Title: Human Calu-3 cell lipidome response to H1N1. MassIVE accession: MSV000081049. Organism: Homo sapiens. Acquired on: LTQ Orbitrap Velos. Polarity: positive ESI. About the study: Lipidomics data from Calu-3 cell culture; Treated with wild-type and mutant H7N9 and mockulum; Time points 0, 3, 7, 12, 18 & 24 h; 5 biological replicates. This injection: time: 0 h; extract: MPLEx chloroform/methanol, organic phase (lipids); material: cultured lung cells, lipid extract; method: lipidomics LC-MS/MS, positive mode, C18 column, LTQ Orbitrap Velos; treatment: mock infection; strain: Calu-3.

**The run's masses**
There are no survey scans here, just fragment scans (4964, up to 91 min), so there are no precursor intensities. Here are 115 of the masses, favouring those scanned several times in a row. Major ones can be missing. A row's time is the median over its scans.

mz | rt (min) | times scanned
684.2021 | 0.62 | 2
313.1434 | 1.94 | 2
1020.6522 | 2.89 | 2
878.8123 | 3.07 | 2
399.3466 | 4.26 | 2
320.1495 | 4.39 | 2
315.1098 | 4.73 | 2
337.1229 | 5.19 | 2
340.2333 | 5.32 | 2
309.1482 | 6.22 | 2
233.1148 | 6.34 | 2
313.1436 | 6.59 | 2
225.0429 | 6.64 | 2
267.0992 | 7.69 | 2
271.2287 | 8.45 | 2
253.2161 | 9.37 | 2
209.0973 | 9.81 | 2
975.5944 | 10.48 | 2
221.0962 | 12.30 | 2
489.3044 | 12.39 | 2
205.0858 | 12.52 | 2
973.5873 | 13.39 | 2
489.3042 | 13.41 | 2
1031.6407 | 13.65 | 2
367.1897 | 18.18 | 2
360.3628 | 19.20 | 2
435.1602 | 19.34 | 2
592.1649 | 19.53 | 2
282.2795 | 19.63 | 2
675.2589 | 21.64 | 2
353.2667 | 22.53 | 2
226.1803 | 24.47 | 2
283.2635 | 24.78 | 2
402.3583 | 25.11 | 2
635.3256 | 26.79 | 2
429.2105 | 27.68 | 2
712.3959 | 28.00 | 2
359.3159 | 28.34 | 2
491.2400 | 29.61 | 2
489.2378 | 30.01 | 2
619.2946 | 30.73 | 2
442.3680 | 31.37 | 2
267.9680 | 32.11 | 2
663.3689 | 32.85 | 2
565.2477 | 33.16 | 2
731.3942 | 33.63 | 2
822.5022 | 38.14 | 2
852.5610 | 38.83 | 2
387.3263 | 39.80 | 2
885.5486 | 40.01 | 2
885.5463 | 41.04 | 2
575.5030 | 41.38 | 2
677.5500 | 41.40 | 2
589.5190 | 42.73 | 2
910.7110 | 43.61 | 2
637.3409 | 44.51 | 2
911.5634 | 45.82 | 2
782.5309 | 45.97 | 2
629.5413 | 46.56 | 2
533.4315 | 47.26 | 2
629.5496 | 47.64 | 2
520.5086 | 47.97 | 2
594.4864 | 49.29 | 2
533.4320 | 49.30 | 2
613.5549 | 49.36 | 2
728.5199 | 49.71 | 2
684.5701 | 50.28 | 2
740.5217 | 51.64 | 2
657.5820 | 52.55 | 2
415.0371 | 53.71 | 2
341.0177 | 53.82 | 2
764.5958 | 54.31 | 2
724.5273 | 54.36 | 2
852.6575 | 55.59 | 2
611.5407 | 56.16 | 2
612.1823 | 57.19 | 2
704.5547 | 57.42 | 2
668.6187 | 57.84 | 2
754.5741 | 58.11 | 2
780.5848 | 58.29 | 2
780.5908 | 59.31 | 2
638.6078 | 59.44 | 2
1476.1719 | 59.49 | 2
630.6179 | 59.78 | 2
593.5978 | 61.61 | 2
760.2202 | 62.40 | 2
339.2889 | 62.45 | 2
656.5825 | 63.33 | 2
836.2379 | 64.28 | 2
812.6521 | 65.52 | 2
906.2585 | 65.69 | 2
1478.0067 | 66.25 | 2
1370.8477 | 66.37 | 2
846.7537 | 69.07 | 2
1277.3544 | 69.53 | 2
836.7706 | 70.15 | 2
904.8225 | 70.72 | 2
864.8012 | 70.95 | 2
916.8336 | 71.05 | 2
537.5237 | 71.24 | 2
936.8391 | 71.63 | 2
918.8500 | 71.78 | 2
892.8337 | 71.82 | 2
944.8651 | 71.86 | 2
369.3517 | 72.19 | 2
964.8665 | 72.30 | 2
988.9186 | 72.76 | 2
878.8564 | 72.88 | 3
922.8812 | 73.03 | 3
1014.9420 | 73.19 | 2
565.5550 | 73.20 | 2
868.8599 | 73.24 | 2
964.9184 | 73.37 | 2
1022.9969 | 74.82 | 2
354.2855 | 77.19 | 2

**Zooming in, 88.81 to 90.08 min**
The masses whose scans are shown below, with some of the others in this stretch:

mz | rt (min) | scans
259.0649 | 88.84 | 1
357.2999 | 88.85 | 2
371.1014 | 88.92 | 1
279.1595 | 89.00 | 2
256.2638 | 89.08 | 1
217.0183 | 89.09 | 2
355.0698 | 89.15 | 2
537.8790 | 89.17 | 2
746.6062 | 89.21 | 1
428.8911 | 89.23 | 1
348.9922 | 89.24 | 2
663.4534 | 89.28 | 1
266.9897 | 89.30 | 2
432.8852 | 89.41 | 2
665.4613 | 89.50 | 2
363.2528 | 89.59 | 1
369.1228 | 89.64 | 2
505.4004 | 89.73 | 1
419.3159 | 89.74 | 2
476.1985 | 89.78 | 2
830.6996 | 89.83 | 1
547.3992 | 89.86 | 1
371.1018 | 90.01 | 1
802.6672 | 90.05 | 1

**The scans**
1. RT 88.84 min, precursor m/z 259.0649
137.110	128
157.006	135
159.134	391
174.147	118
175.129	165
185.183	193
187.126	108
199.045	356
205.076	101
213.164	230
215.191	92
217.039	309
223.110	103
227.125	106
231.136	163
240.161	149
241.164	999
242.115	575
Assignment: Neutral losses: C2H4O2 to 199.045. Formula: undetermined. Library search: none.

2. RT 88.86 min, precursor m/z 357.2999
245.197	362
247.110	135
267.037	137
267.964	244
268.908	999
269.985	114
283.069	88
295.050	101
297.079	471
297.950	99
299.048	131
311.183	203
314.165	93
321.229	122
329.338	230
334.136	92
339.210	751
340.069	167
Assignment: Tentative composition C21H41O4+. This scan alone may not settle the call.

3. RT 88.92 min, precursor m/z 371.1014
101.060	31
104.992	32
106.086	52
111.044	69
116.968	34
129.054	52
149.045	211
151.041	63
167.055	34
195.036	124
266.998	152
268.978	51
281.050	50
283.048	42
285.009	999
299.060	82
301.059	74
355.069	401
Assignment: By mass alone: 129.054 C6H9O3+, 111.044 C6H7O2+, 106.086 C4H12NO2+. Formula: undetermined. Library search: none.

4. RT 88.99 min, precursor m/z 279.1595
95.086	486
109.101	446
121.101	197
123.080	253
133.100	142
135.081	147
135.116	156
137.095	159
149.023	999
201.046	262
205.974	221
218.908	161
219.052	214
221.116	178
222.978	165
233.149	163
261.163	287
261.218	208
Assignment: Tentatively Dibutyl phthalate, CCCCOC(=O)c1ccccc1C(=O)OCCCC or a related isomer (C16H22O4, [M+H]+). Likely class: Benzene and substituted derivatives.
Structure candidates for C16H22O4 [M+H]+, most likely first: Dibutyl phthalate, CCCCOC(=O)c1ccccc1C(=O)OCCCC: 7%; Octyl hydrogen phthalate, CCCCCCCCOC(=O)c1ccccc1C(=O)O: 3%; none of these: 90%
Peaks: 95.086 = C7H11+; 109.101 = C8H13+; 121.101 = C9H13+; 123.080 = C8H11O+; 133.100 = C10H13+; 135.081 = C9H11O+; 135.116 = C10H15+; 137.095 = C9H13O+; 149.023 = C8H5O3+

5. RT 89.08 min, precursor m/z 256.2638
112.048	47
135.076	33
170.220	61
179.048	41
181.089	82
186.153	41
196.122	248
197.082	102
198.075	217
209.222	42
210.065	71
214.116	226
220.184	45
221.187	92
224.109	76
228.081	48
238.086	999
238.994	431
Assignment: Tentative composition C16H34NO+. Some main peaks are unassigned, so the spectrum may be mixed.

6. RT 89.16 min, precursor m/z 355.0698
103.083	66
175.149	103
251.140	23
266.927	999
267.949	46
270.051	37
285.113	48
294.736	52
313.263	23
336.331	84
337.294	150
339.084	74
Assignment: Reads as siloxane background ion. This scan alone may not settle the call.

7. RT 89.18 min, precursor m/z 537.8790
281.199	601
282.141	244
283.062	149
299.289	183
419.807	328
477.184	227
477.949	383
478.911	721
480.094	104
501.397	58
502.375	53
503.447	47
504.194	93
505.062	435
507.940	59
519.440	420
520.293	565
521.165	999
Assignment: Reads as inorganic or metal-containing ion. This scan alone may not settle the call.

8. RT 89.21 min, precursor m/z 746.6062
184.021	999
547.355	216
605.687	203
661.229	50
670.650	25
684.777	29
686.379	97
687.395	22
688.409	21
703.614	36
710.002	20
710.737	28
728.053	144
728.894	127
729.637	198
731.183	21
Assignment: Tentative composition C42H85NO7P+. This scan alone may not settle the call. Some main peaks are unassigned, so the spectrum may be mixed.

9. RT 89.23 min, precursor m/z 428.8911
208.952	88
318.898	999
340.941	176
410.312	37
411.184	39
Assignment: Reads as inorganic or metal-containing ion. This scan alone may not settle the call.

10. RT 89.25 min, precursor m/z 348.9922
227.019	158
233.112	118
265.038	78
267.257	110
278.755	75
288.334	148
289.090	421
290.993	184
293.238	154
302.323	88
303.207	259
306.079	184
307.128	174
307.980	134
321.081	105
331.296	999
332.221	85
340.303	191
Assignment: Reads as inorganic or metal-containing ion. This scan alone may not settle the call.

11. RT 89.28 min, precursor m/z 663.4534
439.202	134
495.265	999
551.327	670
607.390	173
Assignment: [M+H]+ of C42H63O4P, probably Tris(2,4-di-tert-butylphenyl)phosphate, CC(C)(C)c1ccc(OP(=O)(Oc2ccc(C(C)(C)C)cc2C(C)(C)C)Oc2ccc(C(C)(C)C)cc2C(C)(C)C)c(C(C)(C)C)c1. Likely class: Organic phosphoric acids and derivatives.
Structure candidates for C42H63O4P [M+H]+, most likely first: Tris(2,4-di-tert-butylphenyl)phosphate, CC(C)(C)c1ccc(OP(=O)(Oc2ccc(C(C)(C)C)cc2C(C)(C)C)Oc2ccc(C(C)(C)C)cc2C(C)(C)C)c(C(C)(C)C)c1: 80%; tris(3,5-ditert-butylphenyl) phosphate, CC(C)(C)c1cc(OP(=O)(Oc2cc(C(C)(C)C)cc(C(C)(C)C)c2)Oc2cc(C(C)(C)C)cc(C(C)(C)C)c2)cc(C(C)(C)C)c1: 4%; none of these: 16%
Peaks: 439.202 = C26H32O4P+; 495.265 = C30H40O4P+; 551.327 = C34H48O4P+; 607.390 = C38H56O4P+ (C4H8 lost)

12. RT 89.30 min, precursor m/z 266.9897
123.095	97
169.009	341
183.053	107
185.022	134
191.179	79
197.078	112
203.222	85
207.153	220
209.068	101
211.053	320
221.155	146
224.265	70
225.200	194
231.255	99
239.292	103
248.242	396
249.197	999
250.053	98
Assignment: Reads as inorganic or metal-containing ion. This scan alone may not settle the call.

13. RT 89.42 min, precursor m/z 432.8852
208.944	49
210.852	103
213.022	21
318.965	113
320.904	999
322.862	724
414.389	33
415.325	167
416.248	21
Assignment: Reads as inorganic or metal-containing ion. This scan alone may not settle the call.

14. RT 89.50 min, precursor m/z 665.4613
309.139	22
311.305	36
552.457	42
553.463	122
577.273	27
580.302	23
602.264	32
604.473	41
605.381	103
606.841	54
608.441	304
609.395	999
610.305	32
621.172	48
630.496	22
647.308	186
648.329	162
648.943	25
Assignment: Tentative composition C42H64O4P+. What was isolated is the M+2 isotope of that ion.

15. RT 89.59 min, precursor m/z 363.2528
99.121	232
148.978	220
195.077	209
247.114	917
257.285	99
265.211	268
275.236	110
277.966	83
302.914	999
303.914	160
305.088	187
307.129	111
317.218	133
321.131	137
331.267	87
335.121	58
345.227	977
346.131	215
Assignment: Tentative composition C22H35O4+. Some main peaks are unassigned, so the spectrum may be mixed.

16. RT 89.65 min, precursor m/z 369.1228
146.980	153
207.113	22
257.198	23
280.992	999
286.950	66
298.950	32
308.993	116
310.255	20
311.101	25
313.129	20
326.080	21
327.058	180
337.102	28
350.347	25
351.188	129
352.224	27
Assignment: Reads as siloxane background ion. This scan alone may not settle the call.

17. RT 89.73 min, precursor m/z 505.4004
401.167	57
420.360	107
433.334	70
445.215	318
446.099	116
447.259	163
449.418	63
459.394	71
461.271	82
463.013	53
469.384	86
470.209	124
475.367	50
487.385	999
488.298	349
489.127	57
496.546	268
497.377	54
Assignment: Tentative composition C30H53N2O4+.

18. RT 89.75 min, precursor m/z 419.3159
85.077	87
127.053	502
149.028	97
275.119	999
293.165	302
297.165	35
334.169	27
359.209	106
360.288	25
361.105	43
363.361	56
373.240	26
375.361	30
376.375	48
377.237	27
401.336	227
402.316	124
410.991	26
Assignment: Tentative composition C26H43O4+. This scan alone may not settle the call. Some main peaks are unassigned, so the spectrum may be mixed.

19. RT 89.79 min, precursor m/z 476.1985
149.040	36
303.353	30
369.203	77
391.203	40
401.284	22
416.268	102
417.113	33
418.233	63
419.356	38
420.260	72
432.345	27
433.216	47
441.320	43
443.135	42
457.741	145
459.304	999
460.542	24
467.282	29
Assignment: Reads as siloxane background ion. This scan alone may not settle the call.

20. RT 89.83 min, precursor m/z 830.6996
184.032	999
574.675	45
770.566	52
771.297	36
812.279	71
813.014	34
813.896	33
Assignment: Tentative composition C48H97NO7P+.

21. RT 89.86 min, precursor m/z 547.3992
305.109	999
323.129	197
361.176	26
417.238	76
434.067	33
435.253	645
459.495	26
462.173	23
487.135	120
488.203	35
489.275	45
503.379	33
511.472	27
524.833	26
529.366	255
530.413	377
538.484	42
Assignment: Ion formula C33H55O6+; adduct and structure open. This scan alone may not settle the call. Some main peaks are unassigned, so the spectrum may be mixed.

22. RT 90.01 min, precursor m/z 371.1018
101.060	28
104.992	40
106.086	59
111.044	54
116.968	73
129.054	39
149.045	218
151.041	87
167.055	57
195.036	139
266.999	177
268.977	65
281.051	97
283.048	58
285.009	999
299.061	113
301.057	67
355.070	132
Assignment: Reads as siloxane background ion.

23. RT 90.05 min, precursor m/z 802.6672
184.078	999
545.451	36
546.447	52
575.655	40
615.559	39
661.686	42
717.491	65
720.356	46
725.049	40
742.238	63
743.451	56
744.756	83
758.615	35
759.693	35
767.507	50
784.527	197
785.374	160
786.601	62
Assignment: Tentative composition C46H93NO7P+.

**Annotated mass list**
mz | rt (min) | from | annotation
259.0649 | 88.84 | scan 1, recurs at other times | unlabelled (perhaps background, or a peak's tail)
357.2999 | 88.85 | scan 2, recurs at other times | tentatively C21H41O4+ (perhaps background, or a peak's tail)
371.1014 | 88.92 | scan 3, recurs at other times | unlabelled (perhaps background, or a peak's tail)
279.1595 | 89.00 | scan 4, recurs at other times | tentatively Dibutyl phthalate or an isomer, C16H22O4 [M+H]+, usually a lab contaminant (perhaps background, or a peak's tail)
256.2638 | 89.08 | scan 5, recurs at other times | tentatively C16H34NO+ (the spectrum may be mixed) (perhaps background, or a peak's tail)
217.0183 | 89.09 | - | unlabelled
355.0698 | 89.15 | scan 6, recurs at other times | probably a siloxane background ion (perhaps background, or a peak's tail)
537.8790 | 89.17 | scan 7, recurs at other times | probably an inorganic or metal-containing ion (perhaps background, or a peak's tail)
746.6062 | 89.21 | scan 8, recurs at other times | tentatively C42H85NO7P+ (the spectrum may be mixed) (perhaps background, or a peak's tail)
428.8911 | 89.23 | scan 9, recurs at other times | probably an inorganic or metal-containing ion (perhaps background, or a peak's tail)
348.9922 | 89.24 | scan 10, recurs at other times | probably an inorganic or metal-containing ion (perhaps background, or a peak's tail)
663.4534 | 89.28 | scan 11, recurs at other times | likely Tris(2,4-di-tert-butylphenyl)phosphate, C42H63O4P [M+H]+, usually a lab contaminant (perhaps background, or a peak's tail)
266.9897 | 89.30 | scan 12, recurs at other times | probably an inorganic or metal-containing ion (perhaps background, or a peak's tail)
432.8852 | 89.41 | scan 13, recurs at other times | probably an inorganic or metal-containing ion (perhaps background, or a peak's tail)
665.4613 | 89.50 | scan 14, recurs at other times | perhaps an isotope peak of C42H64O4P+ (perhaps background, or a peak's tail)
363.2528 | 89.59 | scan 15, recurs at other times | tentatively C22H35O4+ (the spectrum may be mixed) (perhaps background, or a peak's tail)
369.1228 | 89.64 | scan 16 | probably a siloxane background ion
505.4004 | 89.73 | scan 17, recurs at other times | tentatively C30H53N2O4+ (perhaps background, or a peak's tail)
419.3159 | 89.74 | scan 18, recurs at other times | tentatively C26H43O4+ (the spectrum may be mixed) (perhaps background, or a peak's tail)
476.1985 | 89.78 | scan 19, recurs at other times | probably a siloxane background ion (perhaps background, or a peak's tail)
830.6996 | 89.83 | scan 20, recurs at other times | tentatively C48H97NO7P+ (perhaps background, or a peak's tail)
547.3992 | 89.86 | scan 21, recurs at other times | probably C33H55O6+ (the spectrum may be mixed) (perhaps background, or a peak's tail)
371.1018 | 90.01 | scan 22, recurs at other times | probably a siloxane background ion (perhaps background, or a peak's tail)
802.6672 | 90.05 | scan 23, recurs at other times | tentatively C46H93NO7P+ (perhaps background, or a peak's tail)